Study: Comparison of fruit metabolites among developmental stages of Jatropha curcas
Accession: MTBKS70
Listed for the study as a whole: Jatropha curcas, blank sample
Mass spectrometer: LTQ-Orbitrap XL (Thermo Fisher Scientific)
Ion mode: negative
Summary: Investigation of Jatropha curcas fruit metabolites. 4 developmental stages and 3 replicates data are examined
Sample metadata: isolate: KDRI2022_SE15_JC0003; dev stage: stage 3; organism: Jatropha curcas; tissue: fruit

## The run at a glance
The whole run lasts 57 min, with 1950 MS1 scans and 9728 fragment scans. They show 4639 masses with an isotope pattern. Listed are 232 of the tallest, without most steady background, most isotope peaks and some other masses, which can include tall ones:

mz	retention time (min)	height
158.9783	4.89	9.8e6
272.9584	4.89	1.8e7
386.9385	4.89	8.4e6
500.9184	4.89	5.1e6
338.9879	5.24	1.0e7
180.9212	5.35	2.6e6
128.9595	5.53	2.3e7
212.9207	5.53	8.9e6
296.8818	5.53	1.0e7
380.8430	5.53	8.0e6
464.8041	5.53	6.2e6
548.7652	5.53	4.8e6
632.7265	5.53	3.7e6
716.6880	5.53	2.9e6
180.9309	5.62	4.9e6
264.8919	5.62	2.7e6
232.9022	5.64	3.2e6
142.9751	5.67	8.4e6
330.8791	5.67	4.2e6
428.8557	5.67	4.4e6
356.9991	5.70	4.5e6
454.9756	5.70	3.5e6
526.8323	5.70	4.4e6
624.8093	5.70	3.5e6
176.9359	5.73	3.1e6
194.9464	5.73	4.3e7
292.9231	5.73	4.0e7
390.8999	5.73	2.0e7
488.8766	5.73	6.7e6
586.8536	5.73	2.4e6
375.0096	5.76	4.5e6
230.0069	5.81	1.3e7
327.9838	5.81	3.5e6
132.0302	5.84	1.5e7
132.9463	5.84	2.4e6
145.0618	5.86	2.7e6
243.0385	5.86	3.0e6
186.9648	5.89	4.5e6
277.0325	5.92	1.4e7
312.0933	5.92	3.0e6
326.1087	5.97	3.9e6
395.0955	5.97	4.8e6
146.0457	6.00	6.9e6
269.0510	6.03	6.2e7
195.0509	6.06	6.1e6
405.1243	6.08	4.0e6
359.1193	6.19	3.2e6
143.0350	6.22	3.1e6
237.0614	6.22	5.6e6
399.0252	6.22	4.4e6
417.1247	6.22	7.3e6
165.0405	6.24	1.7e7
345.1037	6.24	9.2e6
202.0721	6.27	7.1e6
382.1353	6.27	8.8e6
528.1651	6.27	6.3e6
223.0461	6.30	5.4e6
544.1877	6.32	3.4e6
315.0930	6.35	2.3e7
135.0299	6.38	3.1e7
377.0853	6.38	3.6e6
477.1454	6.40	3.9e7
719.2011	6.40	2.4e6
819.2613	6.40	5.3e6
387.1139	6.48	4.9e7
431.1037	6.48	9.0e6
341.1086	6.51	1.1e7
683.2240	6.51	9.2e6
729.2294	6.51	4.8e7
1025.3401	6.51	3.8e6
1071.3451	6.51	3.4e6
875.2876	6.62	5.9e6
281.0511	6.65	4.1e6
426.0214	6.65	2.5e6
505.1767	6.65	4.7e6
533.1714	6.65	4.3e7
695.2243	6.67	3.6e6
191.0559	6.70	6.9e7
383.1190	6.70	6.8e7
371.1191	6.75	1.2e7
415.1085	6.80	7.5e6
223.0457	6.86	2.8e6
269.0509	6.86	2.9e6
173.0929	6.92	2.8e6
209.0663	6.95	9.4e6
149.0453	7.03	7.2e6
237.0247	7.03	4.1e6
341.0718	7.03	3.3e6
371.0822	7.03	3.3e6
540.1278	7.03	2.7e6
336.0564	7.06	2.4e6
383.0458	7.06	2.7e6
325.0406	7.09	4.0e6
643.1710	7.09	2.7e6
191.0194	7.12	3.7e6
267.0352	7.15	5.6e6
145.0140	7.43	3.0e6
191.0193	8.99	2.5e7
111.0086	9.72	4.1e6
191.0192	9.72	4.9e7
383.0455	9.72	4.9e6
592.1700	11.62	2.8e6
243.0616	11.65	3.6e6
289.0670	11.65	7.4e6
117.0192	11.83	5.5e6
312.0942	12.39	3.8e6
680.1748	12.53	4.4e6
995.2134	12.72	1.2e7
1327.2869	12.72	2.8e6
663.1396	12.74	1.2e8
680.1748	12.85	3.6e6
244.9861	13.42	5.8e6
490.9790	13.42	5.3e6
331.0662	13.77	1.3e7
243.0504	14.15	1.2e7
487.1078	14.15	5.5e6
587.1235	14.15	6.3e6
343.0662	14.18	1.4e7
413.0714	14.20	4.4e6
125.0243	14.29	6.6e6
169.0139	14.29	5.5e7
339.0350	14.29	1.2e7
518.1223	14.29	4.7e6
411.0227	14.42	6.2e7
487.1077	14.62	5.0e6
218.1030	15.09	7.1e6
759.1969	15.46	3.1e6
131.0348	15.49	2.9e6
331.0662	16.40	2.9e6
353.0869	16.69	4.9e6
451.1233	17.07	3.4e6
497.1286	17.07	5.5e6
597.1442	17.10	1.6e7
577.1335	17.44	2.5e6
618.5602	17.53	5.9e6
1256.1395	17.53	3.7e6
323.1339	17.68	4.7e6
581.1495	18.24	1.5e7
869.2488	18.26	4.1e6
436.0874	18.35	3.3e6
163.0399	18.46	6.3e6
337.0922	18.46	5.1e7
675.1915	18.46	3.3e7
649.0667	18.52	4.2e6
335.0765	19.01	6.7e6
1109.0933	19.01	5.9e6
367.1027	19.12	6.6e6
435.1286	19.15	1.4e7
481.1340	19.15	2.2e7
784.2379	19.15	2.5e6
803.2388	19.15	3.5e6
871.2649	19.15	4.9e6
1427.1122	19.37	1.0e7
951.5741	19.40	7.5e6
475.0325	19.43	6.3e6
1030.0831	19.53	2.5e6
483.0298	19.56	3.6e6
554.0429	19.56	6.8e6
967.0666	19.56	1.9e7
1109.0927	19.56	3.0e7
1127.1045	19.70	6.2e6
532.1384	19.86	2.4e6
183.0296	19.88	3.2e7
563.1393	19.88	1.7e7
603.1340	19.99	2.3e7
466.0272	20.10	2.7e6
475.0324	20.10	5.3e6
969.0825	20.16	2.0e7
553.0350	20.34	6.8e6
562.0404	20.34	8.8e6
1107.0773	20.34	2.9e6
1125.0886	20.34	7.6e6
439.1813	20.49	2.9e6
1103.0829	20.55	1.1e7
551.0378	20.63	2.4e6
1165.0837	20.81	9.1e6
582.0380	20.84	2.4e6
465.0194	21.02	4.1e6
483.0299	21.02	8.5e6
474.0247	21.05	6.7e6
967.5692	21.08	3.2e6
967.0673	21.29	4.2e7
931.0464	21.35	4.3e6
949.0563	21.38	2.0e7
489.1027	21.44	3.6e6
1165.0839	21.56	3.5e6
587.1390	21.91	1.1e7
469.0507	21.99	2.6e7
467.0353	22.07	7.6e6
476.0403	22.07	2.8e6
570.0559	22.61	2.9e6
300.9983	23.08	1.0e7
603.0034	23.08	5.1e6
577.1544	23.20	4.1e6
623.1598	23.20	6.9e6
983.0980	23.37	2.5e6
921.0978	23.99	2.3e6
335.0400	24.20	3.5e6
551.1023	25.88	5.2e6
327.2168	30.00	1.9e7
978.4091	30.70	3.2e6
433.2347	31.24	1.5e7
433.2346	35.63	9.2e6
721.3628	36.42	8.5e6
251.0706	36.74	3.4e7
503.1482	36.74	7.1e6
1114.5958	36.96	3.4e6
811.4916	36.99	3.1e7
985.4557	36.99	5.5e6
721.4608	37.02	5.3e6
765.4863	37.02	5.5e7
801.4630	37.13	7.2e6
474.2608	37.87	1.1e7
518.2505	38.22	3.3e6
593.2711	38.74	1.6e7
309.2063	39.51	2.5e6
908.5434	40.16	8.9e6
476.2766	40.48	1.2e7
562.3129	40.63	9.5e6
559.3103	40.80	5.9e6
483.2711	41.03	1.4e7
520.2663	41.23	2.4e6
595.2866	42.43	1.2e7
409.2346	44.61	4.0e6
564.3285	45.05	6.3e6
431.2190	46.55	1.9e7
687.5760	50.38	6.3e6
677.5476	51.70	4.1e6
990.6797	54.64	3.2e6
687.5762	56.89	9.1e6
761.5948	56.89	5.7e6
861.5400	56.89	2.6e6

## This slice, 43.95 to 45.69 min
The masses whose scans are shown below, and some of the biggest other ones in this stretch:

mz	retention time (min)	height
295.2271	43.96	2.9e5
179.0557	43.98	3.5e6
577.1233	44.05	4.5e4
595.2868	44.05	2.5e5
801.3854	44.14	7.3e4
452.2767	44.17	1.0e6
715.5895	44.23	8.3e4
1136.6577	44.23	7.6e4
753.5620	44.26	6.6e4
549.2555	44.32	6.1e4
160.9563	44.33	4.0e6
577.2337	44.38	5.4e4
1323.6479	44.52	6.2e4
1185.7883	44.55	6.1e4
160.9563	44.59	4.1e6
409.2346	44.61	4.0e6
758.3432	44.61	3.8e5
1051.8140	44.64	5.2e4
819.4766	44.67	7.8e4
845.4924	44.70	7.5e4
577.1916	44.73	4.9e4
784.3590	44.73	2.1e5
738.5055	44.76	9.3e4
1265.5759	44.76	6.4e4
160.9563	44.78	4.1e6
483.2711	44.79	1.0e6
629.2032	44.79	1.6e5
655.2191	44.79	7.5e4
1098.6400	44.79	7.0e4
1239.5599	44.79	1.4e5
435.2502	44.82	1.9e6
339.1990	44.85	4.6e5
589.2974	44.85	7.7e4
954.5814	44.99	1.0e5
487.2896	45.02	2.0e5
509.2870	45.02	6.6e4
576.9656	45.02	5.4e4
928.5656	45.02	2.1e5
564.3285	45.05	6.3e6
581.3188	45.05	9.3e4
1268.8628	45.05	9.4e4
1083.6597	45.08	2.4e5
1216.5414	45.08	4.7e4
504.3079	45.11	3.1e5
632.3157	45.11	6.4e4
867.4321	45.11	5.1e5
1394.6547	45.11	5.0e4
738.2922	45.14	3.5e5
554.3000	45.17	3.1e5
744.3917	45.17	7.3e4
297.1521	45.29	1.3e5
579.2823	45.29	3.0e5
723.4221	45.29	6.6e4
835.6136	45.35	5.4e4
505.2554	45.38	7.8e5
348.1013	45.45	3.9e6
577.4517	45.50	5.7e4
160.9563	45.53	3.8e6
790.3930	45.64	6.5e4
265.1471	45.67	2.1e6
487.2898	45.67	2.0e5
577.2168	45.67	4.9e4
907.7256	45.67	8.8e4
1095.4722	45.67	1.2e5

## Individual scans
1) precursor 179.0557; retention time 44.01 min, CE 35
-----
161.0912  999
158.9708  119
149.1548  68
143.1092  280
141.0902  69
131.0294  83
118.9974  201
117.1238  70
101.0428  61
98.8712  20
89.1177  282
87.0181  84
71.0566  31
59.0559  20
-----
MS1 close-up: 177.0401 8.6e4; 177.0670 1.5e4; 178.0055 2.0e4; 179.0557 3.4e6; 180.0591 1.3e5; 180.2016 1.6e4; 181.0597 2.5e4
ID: Tentative composition C6H11O6-. Another ion of the same compound would help confirm this. Much of the strong signal is not assigned to this ion.

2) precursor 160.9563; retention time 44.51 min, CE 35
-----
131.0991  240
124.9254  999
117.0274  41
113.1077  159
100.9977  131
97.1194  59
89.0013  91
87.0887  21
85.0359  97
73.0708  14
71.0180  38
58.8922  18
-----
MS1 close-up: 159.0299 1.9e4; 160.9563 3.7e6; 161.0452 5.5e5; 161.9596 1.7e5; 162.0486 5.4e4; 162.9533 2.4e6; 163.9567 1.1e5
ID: Tentative composition C6H3Cl2O-. This scan alone may not settle the call. Much of the strong signal is not assigned to this ion.

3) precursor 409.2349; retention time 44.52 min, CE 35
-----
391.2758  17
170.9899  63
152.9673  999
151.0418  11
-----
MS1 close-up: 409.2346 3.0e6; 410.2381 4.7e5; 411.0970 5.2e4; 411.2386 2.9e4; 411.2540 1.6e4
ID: Tentative composition C19H38O7P-. This scan alone may not settle the call. Much of the strong signal is not assigned to this ion.

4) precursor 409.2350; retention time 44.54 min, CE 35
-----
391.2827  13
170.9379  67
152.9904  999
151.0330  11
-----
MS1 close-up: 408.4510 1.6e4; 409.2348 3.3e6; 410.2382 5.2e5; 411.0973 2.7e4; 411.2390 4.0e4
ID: Tentative composition C19H38O7P-.

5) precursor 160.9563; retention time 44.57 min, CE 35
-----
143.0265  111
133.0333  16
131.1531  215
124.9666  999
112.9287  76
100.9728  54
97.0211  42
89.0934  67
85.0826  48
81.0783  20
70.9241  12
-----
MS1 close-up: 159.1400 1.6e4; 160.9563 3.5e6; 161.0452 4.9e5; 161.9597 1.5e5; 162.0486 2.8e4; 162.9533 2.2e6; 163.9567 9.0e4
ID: Tentative composition C6H3Cl2O-. This scan alone may not settle the call. Much of the strong signal is not assigned to this ion.

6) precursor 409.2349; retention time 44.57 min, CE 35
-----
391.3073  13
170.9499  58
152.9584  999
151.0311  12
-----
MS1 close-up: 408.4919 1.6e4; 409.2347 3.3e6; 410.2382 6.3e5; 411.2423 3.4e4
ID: Tentative composition C19H38O7P-. This scan alone may not settle the call. (p = 0.73)

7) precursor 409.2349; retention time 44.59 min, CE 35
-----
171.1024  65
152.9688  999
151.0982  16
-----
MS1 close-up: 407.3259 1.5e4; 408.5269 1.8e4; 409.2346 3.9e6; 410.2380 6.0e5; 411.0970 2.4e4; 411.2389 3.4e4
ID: Tentative composition C19H38O7P-. This scan alone may not settle the call. Much of the strong signal is not assigned to this ion.

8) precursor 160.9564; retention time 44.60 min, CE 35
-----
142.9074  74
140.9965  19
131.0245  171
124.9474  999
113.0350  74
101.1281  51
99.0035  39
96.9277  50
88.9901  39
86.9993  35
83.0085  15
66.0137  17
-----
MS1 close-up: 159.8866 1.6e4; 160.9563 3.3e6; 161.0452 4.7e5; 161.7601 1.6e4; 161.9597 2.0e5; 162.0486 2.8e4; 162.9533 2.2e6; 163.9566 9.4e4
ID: Tentative composition C6H3Cl2O-. This scan alone may not settle the call. Much of the strong signal is not assigned to this ion.

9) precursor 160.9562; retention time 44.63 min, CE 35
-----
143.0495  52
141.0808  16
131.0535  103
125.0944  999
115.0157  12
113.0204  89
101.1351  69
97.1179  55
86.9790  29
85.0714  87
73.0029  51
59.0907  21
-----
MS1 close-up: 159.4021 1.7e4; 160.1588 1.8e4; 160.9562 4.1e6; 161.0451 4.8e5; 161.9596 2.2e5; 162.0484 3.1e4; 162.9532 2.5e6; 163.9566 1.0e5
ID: Tentative composition C6H3Cl2O-. This scan alone may not settle the call. Much of the strong signal is not assigned to this ion.

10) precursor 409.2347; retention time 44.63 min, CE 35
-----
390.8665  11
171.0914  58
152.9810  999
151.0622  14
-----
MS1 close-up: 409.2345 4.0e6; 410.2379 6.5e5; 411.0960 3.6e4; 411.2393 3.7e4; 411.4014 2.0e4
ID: Tentative composition C19H38O7P-. This scan alone may not settle the call. Much of the strong signal is not assigned to this ion.

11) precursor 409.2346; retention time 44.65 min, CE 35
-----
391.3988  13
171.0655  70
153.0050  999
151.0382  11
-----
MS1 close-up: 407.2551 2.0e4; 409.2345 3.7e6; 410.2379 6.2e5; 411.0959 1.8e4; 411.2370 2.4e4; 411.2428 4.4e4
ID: Tentative composition C19H38O7P-. This scan alone may not settle the call.

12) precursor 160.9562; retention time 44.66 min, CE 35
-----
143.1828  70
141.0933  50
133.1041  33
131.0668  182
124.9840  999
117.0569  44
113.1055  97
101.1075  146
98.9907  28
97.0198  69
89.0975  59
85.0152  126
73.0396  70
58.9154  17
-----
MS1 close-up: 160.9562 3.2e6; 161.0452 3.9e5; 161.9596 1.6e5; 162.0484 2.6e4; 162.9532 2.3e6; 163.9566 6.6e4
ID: Tentative composition C6H3Cl2O-. This scan alone may not settle the call. Much of the strong signal is not assigned to this ion.

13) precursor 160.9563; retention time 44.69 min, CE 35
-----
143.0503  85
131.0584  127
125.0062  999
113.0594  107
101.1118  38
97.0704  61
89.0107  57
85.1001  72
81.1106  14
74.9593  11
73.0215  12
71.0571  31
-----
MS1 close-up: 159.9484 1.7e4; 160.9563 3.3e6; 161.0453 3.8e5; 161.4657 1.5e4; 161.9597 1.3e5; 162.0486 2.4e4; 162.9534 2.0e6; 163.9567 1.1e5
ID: The ion is C6H3Cl2O-. This scan alone may not settle the call. Much of the strong signal is not assigned to this ion.

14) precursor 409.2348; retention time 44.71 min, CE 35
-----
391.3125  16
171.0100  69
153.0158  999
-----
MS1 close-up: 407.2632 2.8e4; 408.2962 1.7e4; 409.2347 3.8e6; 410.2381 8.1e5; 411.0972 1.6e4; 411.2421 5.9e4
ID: The ion is C19H38O7P-. This scan alone may not settle the call. Much of the strong signal is not assigned to this ion.

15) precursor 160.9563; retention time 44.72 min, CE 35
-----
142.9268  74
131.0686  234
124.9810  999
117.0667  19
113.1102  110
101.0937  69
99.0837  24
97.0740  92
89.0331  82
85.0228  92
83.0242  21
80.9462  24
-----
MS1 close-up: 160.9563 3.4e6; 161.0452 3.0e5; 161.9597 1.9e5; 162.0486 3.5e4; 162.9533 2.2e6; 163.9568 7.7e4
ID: Tentative composition C6H3Cl2O-. This scan alone may not settle the call. (p = 0.83)

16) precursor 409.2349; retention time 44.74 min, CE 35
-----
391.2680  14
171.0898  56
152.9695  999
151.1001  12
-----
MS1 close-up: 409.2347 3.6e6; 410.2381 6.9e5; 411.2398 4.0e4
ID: The ion is C19H38O7P-. This scan alone may not settle the call. Much of the strong signal is not assigned to this ion.

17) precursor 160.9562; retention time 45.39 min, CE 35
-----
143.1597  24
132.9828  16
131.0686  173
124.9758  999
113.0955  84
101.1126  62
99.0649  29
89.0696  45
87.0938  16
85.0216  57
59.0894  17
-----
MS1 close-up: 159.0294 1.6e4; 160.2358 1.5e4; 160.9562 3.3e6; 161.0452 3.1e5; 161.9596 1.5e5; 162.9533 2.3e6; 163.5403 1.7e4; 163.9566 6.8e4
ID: Tentative composition C6H3Cl2O-. Possibly formed in the source. Much of the strong signal is not assigned to this ion.

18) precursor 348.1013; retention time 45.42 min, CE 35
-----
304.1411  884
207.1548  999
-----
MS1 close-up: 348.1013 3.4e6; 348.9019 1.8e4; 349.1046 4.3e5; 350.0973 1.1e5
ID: Tentative composition C16H18N3O4S-. This scan alone may not settle the call. Much of the strong signal is not assigned to this ion.

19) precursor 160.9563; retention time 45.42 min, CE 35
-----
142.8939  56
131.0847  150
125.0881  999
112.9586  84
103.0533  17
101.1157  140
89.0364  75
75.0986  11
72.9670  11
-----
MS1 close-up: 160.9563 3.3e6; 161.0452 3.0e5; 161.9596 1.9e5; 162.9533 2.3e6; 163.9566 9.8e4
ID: Tentative composition C6H3Cl2O-. Possibly formed in the source. Much of the strong signal is not assigned to this ion.

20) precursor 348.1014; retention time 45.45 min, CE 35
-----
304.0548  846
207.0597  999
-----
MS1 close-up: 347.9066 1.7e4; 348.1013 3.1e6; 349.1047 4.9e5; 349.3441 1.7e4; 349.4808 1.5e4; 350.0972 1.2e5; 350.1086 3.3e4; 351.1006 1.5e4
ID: Tentatively Ampicillin, CC1(C)SC2C(NC(=O)C(N)c3ccccc3)C(=O)N2C1C(=O)O or a related isomer (C16H19N3O4S, [M-H]-). This scan alone may not settle the call. (p = 0.68)

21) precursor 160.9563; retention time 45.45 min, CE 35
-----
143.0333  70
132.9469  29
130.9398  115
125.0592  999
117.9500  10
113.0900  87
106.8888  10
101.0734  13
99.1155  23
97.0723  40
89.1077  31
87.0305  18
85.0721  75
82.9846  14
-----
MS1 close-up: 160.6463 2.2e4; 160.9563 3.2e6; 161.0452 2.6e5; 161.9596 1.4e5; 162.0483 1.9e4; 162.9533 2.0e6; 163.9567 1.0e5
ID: Tentative composition C6H3Cl2O-. Possibly formed in the source. Much of the strong signal is not assigned to this ion.

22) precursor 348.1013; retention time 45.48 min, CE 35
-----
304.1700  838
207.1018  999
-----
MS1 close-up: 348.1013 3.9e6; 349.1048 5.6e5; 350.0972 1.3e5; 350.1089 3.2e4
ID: Tentatively Ampicillin, CC1(C)SC2C(NC(=O)C(N)c3ccccc3)C(=O)N2C1C(=O)O or a related isomer (C16H19N3O4S, [M-H]-). This scan alone may not settle the call. (p = 0.56)

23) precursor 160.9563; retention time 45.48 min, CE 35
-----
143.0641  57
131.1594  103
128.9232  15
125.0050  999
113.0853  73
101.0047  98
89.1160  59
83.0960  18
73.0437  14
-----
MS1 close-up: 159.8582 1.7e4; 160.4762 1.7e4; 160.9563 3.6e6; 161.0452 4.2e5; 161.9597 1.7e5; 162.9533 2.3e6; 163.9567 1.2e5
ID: The ion is C6H3Cl2O-. Possibly formed in the source. Much of the strong signal is not assigned to this ion.

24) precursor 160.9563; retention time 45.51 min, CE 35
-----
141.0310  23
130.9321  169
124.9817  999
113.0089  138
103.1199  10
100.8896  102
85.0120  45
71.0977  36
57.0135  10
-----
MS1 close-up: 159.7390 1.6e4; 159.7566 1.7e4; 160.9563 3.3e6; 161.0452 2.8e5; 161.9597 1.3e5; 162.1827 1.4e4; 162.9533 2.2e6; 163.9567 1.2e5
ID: Likely inorganic or metal-containing ion. This scan alone may not settle the call. (p = 0.78)

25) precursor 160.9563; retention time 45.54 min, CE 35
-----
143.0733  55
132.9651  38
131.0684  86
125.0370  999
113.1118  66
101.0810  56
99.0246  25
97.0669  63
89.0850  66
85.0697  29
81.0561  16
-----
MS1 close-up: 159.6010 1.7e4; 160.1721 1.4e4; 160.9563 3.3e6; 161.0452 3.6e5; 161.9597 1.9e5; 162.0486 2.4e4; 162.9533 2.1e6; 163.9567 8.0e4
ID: The ion is C6H3Cl2O-. Possibly formed in the source. Much of the strong signal is not assigned to this ion.

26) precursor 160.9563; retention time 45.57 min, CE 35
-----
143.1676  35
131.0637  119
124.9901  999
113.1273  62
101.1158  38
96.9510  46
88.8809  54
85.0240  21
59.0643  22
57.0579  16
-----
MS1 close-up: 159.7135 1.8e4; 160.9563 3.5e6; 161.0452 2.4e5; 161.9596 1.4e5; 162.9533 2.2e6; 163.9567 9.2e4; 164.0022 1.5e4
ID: The ion is C6H3Cl2O-. Possibly formed in the source. Much of the strong signal is not assigned to this ion.

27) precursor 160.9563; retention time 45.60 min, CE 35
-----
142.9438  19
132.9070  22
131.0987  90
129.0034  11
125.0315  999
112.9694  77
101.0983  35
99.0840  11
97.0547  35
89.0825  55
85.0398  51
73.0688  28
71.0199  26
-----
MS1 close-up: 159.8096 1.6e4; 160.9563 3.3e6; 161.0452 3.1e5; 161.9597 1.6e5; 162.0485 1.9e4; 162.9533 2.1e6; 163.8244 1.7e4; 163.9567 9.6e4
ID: Tentative composition C6H3Cl2O-. Possibly formed in the source. Much of the strong signal is not assigned to this ion.

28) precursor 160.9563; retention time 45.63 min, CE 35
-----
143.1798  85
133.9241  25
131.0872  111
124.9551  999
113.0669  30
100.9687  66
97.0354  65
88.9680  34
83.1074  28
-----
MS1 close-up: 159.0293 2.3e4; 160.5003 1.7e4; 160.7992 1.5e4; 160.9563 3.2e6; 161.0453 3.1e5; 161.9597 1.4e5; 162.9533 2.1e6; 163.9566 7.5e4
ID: Tentative composition C6H3Cl2O-. Possibly formed in the source. Much of the strong signal is not assigned to this ion.

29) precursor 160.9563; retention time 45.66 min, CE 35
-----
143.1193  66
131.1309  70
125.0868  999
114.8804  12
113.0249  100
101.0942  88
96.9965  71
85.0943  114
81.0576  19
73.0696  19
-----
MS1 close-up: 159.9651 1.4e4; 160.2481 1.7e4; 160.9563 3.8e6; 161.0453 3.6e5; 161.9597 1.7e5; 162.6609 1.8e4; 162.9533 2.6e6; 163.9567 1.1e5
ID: Tentative composition C6H3Cl2O-. Possibly formed in the source. Much of the strong signal is not assigned to this ion.

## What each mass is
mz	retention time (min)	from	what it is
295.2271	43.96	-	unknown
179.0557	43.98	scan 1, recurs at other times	tentatively C6H11O6- (the spectrum may be mixed) (perhaps background, or a peak's tail)
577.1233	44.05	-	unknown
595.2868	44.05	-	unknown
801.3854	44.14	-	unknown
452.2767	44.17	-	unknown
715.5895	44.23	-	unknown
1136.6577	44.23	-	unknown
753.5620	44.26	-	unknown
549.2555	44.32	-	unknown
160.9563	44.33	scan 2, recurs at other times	tentatively C6H3Cl2O- (the spectrum may be mixed) (perhaps background, or a peak's tail)
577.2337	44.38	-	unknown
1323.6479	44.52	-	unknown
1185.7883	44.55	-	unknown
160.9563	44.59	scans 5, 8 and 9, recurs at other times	tentatively C6H3Cl2O- (the spectrum may be mixed) (perhaps background, or a peak's tail)
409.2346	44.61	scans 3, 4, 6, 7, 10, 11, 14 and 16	tentatively C19H38O7P- (the spectrum may be mixed)
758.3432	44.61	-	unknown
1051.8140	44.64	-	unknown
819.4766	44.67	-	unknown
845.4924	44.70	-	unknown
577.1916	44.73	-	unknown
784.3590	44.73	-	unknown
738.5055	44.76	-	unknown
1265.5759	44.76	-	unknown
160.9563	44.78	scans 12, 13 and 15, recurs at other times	tentatively C6H3Cl2O- (the spectrum may be mixed) (perhaps background, or a peak's tail)
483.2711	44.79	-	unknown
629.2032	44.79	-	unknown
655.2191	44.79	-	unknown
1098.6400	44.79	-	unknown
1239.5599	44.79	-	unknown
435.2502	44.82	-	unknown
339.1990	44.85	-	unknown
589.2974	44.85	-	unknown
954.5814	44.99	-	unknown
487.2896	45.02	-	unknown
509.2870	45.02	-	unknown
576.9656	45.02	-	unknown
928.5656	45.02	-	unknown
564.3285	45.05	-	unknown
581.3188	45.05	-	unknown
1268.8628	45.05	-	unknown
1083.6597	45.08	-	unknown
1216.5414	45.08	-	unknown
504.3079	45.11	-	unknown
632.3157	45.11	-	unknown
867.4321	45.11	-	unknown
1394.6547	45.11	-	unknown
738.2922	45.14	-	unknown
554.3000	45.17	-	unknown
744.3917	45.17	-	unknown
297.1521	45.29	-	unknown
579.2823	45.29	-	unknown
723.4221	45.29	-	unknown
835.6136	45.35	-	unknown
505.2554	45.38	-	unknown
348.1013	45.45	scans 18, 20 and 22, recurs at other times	tentatively Ampicillin or an isomer, C16H19N3O4S [M-H]- (perhaps background, or a peak's tail)
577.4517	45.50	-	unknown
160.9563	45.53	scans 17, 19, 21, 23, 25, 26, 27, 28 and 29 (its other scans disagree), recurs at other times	tentatively C6H3Cl2O- (the spectrum may be mixed) (perhaps background, or a peak's tail)
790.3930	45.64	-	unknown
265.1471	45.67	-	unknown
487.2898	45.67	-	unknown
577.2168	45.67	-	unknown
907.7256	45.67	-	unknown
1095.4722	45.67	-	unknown